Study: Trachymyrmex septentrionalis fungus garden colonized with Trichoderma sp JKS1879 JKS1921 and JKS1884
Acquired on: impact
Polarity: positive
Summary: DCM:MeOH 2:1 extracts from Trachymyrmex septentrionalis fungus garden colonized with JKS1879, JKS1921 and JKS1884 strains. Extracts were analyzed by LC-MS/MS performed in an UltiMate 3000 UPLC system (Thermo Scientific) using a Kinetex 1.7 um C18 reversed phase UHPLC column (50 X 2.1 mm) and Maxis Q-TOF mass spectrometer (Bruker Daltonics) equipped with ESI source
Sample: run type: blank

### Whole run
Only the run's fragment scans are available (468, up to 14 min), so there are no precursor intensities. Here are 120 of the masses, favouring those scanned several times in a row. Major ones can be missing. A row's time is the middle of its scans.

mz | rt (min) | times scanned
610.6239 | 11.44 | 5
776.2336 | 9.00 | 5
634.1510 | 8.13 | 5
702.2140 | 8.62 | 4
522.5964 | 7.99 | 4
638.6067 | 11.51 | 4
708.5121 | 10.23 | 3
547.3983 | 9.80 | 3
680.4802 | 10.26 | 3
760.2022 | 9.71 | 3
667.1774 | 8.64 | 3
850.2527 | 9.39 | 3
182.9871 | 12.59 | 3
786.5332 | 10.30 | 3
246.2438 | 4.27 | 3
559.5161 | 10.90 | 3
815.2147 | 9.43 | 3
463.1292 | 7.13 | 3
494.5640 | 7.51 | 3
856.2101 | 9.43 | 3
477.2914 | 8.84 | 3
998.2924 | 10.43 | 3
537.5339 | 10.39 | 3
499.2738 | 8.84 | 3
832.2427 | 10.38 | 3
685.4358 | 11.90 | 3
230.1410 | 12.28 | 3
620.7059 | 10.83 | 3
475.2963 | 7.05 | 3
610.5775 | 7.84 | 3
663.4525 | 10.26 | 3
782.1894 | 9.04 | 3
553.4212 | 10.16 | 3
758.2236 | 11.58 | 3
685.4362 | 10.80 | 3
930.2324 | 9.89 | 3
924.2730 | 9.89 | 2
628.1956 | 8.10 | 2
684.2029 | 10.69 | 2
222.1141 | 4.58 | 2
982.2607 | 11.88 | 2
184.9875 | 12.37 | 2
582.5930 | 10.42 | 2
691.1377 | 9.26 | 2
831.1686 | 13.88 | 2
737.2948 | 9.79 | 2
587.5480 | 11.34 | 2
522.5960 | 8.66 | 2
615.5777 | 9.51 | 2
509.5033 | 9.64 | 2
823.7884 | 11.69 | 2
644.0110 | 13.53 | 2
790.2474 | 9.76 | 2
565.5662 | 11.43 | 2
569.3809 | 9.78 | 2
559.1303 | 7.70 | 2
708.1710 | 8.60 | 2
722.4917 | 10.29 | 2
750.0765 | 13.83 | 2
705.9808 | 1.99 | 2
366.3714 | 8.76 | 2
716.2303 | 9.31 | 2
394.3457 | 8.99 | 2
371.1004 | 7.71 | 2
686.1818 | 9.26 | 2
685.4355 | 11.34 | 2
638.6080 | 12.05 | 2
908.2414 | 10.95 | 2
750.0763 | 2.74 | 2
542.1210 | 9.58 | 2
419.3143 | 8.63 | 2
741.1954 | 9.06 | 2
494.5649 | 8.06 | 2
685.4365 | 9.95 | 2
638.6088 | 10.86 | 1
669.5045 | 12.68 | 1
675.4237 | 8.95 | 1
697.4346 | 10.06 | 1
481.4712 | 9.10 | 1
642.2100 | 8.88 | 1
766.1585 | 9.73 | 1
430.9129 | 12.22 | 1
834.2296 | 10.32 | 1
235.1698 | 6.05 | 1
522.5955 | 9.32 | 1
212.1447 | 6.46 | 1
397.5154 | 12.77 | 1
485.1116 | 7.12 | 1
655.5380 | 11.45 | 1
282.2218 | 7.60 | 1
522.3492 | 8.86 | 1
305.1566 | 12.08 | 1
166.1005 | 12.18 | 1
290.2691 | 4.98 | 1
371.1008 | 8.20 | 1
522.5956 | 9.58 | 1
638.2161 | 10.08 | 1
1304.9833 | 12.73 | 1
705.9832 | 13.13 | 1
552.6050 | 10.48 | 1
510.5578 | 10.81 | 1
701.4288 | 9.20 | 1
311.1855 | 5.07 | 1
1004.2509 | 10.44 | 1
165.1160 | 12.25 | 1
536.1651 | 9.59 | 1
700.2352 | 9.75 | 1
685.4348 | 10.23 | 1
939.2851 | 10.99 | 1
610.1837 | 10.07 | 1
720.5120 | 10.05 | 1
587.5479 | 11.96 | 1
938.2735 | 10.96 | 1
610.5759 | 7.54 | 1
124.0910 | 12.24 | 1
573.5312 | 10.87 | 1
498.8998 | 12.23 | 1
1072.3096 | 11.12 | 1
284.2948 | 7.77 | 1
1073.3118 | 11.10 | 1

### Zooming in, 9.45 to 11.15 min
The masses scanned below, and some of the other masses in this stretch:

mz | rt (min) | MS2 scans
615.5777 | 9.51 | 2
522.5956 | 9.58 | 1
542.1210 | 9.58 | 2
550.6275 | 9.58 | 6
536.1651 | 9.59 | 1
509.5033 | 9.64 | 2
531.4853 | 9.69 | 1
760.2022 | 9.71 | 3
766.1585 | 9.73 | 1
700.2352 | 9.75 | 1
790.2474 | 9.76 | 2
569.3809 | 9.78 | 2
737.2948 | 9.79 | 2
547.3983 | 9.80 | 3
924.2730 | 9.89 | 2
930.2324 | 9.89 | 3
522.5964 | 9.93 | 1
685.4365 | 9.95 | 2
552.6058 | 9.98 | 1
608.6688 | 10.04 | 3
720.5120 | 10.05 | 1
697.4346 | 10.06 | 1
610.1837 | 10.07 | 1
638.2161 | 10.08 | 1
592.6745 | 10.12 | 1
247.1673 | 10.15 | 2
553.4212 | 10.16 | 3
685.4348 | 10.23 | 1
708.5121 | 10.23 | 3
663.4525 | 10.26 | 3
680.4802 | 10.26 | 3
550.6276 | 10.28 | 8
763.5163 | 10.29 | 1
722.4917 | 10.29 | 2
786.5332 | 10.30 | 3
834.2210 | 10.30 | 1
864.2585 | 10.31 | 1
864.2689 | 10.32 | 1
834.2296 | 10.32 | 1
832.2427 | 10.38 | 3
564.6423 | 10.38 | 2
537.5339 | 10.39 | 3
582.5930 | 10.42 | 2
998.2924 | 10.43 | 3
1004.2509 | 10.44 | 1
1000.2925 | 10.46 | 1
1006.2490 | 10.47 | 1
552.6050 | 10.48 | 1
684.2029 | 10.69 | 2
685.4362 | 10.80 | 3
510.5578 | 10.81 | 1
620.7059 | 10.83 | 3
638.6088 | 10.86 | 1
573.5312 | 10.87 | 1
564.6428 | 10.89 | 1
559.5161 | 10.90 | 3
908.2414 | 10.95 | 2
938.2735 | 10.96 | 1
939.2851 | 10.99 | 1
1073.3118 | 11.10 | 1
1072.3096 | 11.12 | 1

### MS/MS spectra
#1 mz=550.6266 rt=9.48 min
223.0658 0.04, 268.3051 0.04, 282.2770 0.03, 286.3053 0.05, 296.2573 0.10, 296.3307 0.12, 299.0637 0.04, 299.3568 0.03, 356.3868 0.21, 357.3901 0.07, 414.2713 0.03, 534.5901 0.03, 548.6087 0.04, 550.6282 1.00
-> Ion formula probably C38H80N+.

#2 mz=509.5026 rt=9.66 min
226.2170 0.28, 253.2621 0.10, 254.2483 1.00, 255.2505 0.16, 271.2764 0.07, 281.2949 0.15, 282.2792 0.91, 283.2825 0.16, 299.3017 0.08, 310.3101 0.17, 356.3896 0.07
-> Tentatively N-[2-(tetradecanoylamino)ethyl]hexadecanamide, CCCCCCCCCCCCCCCC(=O)NCCNC(=O)CCCCCCCCCCCCC or a related isomer (C32H64N2O2, [M+H]+). Class: Fatty Acyls.
Annotated peaks:
- 356.3896 C23H50NO+
- 310.3101 C20H40NO+
- 282.2792 C18H36NO+
- 281.2949 C18H37N2+
- 271.2764 C16H35N2O+
- 254.2483 C16H32NO+
- 226.2170 C14H28NO+

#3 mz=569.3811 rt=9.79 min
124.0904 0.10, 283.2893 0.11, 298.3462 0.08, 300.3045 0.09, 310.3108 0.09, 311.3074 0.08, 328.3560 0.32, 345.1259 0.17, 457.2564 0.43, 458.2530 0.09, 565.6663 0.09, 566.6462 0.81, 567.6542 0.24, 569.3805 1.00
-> Ion formula probably C33H54NaO6+. A better scan would help confirm this.

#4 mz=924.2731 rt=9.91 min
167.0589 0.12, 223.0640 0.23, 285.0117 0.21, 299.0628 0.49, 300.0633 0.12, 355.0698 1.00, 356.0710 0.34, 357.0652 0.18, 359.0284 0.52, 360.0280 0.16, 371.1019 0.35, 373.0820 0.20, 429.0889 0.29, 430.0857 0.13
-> Likely siloxane background ion.

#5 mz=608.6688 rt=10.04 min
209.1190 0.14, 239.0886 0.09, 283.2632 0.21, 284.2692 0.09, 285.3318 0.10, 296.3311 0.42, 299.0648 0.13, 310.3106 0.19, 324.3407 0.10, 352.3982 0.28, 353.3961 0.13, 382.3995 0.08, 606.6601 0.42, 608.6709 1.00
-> Ion formula probably C41H86NO+.

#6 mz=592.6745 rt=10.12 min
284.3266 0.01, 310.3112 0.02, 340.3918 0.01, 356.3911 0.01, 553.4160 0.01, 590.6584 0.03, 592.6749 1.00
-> The ion is C41H86N+. A better scan would help confirm this.

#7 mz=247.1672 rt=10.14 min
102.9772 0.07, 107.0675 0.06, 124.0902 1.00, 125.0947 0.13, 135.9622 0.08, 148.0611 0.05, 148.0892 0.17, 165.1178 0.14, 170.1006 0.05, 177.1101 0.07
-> The ion is C12H19N6+. A better scan would help confirm this. Some main peaks are unassigned, so the spectrum may be mixed.

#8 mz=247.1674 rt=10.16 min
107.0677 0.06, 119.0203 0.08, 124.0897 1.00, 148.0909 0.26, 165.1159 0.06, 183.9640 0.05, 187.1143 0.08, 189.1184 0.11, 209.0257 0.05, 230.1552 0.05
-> The ion is C12H19N6+. A better scan would help confirm this. Some main peaks are unassigned, so the spectrum may be mixed.

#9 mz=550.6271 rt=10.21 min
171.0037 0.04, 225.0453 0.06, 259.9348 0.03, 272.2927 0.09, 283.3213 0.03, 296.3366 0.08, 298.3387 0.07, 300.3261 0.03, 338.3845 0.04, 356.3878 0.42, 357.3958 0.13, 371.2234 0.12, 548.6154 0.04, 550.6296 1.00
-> Ion formula probably C38H80N+.

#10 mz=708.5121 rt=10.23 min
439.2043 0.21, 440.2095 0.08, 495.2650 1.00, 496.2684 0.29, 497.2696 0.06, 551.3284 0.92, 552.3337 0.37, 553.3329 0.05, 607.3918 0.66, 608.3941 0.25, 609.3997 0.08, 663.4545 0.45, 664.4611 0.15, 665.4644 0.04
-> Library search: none. Ranked ion formulas (unconfirmed): C37H75NO9P+, score 0.13.

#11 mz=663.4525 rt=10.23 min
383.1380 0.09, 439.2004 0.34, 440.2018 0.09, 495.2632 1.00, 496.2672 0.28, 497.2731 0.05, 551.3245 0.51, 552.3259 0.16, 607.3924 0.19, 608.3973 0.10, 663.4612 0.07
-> Ion formula probably C42H64O4P+. This ion alone may not settle the call.

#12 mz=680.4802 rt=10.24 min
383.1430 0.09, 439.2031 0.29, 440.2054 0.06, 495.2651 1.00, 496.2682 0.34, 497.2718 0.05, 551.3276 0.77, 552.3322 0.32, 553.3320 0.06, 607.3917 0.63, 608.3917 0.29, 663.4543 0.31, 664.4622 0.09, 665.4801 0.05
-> Ion formula probably C42H67NO4P+. Class: Organic phosphoric acids and derivatives.
Annotated peaks:
- 663.4543 C42H64O4P+ (NH3 lost)
- 608.3917 C37H55NO4P+ (C5H12 lost)
- 607.3917 C38H56O4P+ (C4H11N lost)
- 551.3276 C34H48O4P+
- 495.2651 C30H40O4P+
- 439.2031 C26H32O4P+
- 383.1430 C22H24O4P+

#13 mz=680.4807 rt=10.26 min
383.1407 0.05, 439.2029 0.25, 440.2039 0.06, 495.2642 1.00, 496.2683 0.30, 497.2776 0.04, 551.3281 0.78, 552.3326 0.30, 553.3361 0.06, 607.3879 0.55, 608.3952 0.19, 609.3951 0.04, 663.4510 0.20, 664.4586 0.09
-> Ion formula probably C42H67NO4P+. A better scan would help confirm this.

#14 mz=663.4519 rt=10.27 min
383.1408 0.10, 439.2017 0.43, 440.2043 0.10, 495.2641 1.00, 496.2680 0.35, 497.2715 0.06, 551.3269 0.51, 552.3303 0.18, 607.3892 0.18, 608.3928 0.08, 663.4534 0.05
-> Ion formula probably C42H64O4P+. This ion alone may not settle the call.

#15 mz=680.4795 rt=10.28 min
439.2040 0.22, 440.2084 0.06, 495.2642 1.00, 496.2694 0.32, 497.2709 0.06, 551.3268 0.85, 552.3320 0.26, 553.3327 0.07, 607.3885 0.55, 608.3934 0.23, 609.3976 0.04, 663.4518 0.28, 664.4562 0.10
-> Ion formula probably C42H67NO4P+. A better scan would help confirm this.

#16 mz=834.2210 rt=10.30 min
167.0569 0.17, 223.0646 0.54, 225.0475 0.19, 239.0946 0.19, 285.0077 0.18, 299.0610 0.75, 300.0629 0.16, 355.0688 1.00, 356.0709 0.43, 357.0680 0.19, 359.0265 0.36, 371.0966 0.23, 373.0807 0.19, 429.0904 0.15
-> Likely siloxane background ion.

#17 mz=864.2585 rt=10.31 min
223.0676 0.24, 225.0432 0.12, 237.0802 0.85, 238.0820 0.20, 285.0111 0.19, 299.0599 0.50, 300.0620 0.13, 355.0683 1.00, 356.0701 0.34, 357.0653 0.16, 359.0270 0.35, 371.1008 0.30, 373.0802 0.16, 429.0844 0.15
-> Likely siloxane background ion.

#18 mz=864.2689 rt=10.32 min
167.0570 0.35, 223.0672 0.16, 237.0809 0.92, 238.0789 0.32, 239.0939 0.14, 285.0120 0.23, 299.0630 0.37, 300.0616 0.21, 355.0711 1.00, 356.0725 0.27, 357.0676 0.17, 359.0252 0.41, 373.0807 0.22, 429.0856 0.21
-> Likely siloxane background ion.

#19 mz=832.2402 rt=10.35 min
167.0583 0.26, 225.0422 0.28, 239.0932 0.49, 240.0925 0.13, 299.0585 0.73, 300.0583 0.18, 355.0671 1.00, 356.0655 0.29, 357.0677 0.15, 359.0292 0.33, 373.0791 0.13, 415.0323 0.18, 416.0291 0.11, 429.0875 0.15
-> Likely siloxane background ion.

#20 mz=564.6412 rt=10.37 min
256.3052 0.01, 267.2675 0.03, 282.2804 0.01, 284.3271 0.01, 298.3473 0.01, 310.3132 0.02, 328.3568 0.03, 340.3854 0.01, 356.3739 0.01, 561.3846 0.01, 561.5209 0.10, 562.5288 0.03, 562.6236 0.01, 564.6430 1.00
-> Likely formula C39H82N ([M]+, ion C39H82N+).

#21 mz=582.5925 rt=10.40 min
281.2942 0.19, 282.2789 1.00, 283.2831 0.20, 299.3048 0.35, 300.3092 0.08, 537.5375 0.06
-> Likely N-[2-(hexadecanoylamino)ethyl]octadecanamide, CCCCCCCCCCCCCCCCCC(=O)NCCNC(=O)CCCCCCCCCCCCCCC or a close isomer (C36H72N2O2, [M+NH4]+).
Annotated peaks:
- 537.5375 C34H69N2O2+ (C2H7N lost)
- 282.2789 C18H36NO+

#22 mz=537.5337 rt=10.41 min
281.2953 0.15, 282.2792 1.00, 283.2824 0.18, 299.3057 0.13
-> Tentatively N-[2-(hexadecanoylamino)ethyl]hexadecanamide, CCCCCCCCCCCCCCCC(=O)NCCNC(=O)CCCCCCCCCCCCCCC or a related isomer (C34H68N2O2, [M+H]+). Class: Fatty Acyls.
Annotated peaks:
- 299.3057 C18H39N2O+
- 282.2792 C18H36NO+
- 281.2953 C18H37N2+

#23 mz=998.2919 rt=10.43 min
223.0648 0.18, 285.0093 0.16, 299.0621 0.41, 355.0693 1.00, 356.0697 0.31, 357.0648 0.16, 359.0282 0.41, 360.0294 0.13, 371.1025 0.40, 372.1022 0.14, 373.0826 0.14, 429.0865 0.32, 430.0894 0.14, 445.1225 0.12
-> Likely siloxane background ion.

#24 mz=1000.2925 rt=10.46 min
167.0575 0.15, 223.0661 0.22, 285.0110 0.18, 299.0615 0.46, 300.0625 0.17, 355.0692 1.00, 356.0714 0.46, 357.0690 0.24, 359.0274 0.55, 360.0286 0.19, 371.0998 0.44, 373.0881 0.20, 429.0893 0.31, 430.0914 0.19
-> Likely siloxane background ion.

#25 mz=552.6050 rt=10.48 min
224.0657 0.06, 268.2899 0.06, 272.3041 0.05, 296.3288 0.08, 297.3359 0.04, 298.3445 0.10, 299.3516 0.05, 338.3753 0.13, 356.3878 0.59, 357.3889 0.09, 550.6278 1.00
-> Ion formula probably C37H78NO+.

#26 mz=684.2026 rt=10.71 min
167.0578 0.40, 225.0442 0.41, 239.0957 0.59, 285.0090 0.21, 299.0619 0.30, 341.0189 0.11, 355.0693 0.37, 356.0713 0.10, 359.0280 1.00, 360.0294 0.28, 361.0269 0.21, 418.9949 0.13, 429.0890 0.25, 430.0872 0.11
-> Likely siloxane background ion.

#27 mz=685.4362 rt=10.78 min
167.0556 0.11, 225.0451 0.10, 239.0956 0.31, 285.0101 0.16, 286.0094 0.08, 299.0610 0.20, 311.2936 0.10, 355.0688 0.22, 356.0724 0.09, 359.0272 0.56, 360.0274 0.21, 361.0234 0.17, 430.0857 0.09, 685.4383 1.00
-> Likely siloxane background ion.

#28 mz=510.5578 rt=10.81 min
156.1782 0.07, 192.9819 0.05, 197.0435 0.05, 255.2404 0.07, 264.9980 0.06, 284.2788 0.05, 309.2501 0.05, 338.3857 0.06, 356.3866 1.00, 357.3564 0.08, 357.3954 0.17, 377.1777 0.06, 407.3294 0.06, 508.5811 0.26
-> Ion formula probably C34H72NO+. A better scan would help confirm this.

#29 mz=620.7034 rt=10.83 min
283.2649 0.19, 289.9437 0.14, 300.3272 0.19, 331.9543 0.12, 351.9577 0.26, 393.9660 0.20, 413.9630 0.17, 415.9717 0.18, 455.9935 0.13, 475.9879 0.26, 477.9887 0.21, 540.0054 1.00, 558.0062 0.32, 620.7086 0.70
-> Likely inorganic or metal-containing ion. A better scan would help confirm this.

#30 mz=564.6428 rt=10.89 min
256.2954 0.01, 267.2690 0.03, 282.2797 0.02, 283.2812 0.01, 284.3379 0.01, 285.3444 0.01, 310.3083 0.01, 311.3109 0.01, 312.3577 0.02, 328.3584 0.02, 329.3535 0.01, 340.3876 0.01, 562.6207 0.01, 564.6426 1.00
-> The ion is C39H82N+. A better scan would help confirm this.

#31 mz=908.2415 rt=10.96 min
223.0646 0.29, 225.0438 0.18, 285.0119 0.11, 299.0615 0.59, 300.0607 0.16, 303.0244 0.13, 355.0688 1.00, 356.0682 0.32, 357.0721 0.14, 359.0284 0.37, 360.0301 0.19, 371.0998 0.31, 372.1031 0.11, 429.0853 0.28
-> Likely siloxane background ion.

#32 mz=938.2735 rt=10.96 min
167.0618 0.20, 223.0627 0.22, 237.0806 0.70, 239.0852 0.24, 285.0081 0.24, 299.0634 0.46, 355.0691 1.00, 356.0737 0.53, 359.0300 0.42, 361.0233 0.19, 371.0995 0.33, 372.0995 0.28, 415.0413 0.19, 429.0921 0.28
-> Likely siloxane background ion.

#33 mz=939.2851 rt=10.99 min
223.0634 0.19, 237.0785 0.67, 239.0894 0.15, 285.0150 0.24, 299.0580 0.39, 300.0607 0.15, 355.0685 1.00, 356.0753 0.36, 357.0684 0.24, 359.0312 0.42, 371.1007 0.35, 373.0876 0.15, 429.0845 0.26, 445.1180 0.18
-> Likely siloxane background ion.

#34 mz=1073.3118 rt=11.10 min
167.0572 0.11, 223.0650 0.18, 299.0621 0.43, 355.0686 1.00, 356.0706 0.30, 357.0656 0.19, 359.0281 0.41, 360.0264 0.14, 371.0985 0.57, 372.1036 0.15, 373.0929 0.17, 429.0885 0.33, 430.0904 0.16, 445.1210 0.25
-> Likely siloxane background ion.

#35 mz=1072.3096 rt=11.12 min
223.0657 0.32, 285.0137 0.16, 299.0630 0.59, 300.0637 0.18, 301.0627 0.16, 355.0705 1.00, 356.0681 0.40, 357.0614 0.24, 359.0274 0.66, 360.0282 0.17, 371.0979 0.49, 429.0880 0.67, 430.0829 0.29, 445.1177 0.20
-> Likely siloxane background ion.

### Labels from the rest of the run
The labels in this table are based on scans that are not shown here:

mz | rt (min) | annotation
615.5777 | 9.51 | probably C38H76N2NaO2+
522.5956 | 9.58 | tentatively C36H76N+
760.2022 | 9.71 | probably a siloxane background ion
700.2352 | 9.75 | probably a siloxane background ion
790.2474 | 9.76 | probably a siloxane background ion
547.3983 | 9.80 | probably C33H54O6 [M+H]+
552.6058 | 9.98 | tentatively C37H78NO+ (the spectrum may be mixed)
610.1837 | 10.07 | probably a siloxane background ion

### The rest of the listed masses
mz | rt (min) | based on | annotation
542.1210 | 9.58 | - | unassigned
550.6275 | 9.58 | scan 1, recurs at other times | tentatively C38H80N+ (perhaps background, or a peak's tail)
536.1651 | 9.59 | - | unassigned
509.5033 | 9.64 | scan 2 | tentatively N-[2-(tetradecanoylamino)ethyl]hexadecanamide or an isomer, C32H64N2O2 [M+H]+, usually a lab contaminant
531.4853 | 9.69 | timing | probably [M+Na]+ of the molecule that gives 509.5033 (C32H64N2O2), usually a lab contaminant
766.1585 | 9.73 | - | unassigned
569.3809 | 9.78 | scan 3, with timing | probably [M+Na]+ of the molecule that gives 547.3983 (C33H54O6)
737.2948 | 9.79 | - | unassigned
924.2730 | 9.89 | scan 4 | probably a siloxane background ion
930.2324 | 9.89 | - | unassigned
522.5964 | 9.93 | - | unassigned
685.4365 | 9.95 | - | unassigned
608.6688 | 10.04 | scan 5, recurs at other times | tentatively C41H86NO+ (perhaps background, or a peak's tail)
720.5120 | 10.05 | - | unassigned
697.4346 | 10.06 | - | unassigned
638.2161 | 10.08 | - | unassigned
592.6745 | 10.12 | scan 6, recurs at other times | probably C41H86N+ (perhaps background, or a peak's tail)
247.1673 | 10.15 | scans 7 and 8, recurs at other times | probably C12H19N6+ (the spectrum may be mixed) (perhaps background, or a peak's tail)
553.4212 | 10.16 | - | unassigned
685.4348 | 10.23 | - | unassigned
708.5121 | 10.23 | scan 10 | unassigned
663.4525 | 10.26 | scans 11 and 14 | tentatively C42H64O4P+
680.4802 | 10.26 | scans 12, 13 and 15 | tentatively C42H67NO4P+
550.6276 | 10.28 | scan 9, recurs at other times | tentatively C38H80N+ (perhaps background, or a peak's tail)
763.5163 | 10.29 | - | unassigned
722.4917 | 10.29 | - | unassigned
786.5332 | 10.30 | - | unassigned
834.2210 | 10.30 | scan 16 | probably a siloxane background ion
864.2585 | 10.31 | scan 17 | probably a siloxane background ion
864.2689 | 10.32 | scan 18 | probably a siloxane background ion
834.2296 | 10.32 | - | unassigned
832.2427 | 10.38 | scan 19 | probably a siloxane background ion
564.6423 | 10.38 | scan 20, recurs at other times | probably C39H82N [M]+ (perhaps background, or a peak's tail)
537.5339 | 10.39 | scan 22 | tentatively N-[2-(hexadecanoylamino)ethyl]hexadecanamide or an isomer, C34H68N2O2 [M+H]+, usually a lab contaminant
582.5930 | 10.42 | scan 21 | likely N-[2-(hexadecanoylamino)ethyl]octadecanamide or an isomer, C36H72N2O2 [M+NH4]+, usually a lab contaminant
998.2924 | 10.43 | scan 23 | probably a siloxane background ion
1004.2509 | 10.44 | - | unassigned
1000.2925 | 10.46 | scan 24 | probably a siloxane background ion
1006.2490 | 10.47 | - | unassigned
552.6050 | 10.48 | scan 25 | tentatively C37H78NO+
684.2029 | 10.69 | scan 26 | probably a siloxane background ion
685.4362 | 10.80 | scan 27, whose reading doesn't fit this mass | unassigned
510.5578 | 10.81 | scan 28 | tentatively C34H72NO+
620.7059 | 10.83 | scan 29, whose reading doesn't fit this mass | unassigned
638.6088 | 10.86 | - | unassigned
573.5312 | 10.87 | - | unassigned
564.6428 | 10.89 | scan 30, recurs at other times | probably C39H82N+ (perhaps background, or a peak's tail)
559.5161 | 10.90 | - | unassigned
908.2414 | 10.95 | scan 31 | probably a siloxane background ion
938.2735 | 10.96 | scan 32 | probably a siloxane background ion
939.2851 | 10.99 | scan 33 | probably a siloxane background ion
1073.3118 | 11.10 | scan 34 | probably a siloxane background ion
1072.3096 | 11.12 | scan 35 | probably a siloxane background ion

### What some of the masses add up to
- At 9.64 min, 2 masses probably come from one molecule, tentatively N-[2-(tetradecanoylamino)ethyl]hexadecanamide or an isomer (C32H64N2O2), usually a lab contaminant: 509.5033 [M+H]+ and 531.4853 [M+Na]+.
- At 9.80 min, 2 masses probably come from one molecule, C33H54O6: 547.3983 [M+H]+ and 569.3809 [M+Na]+.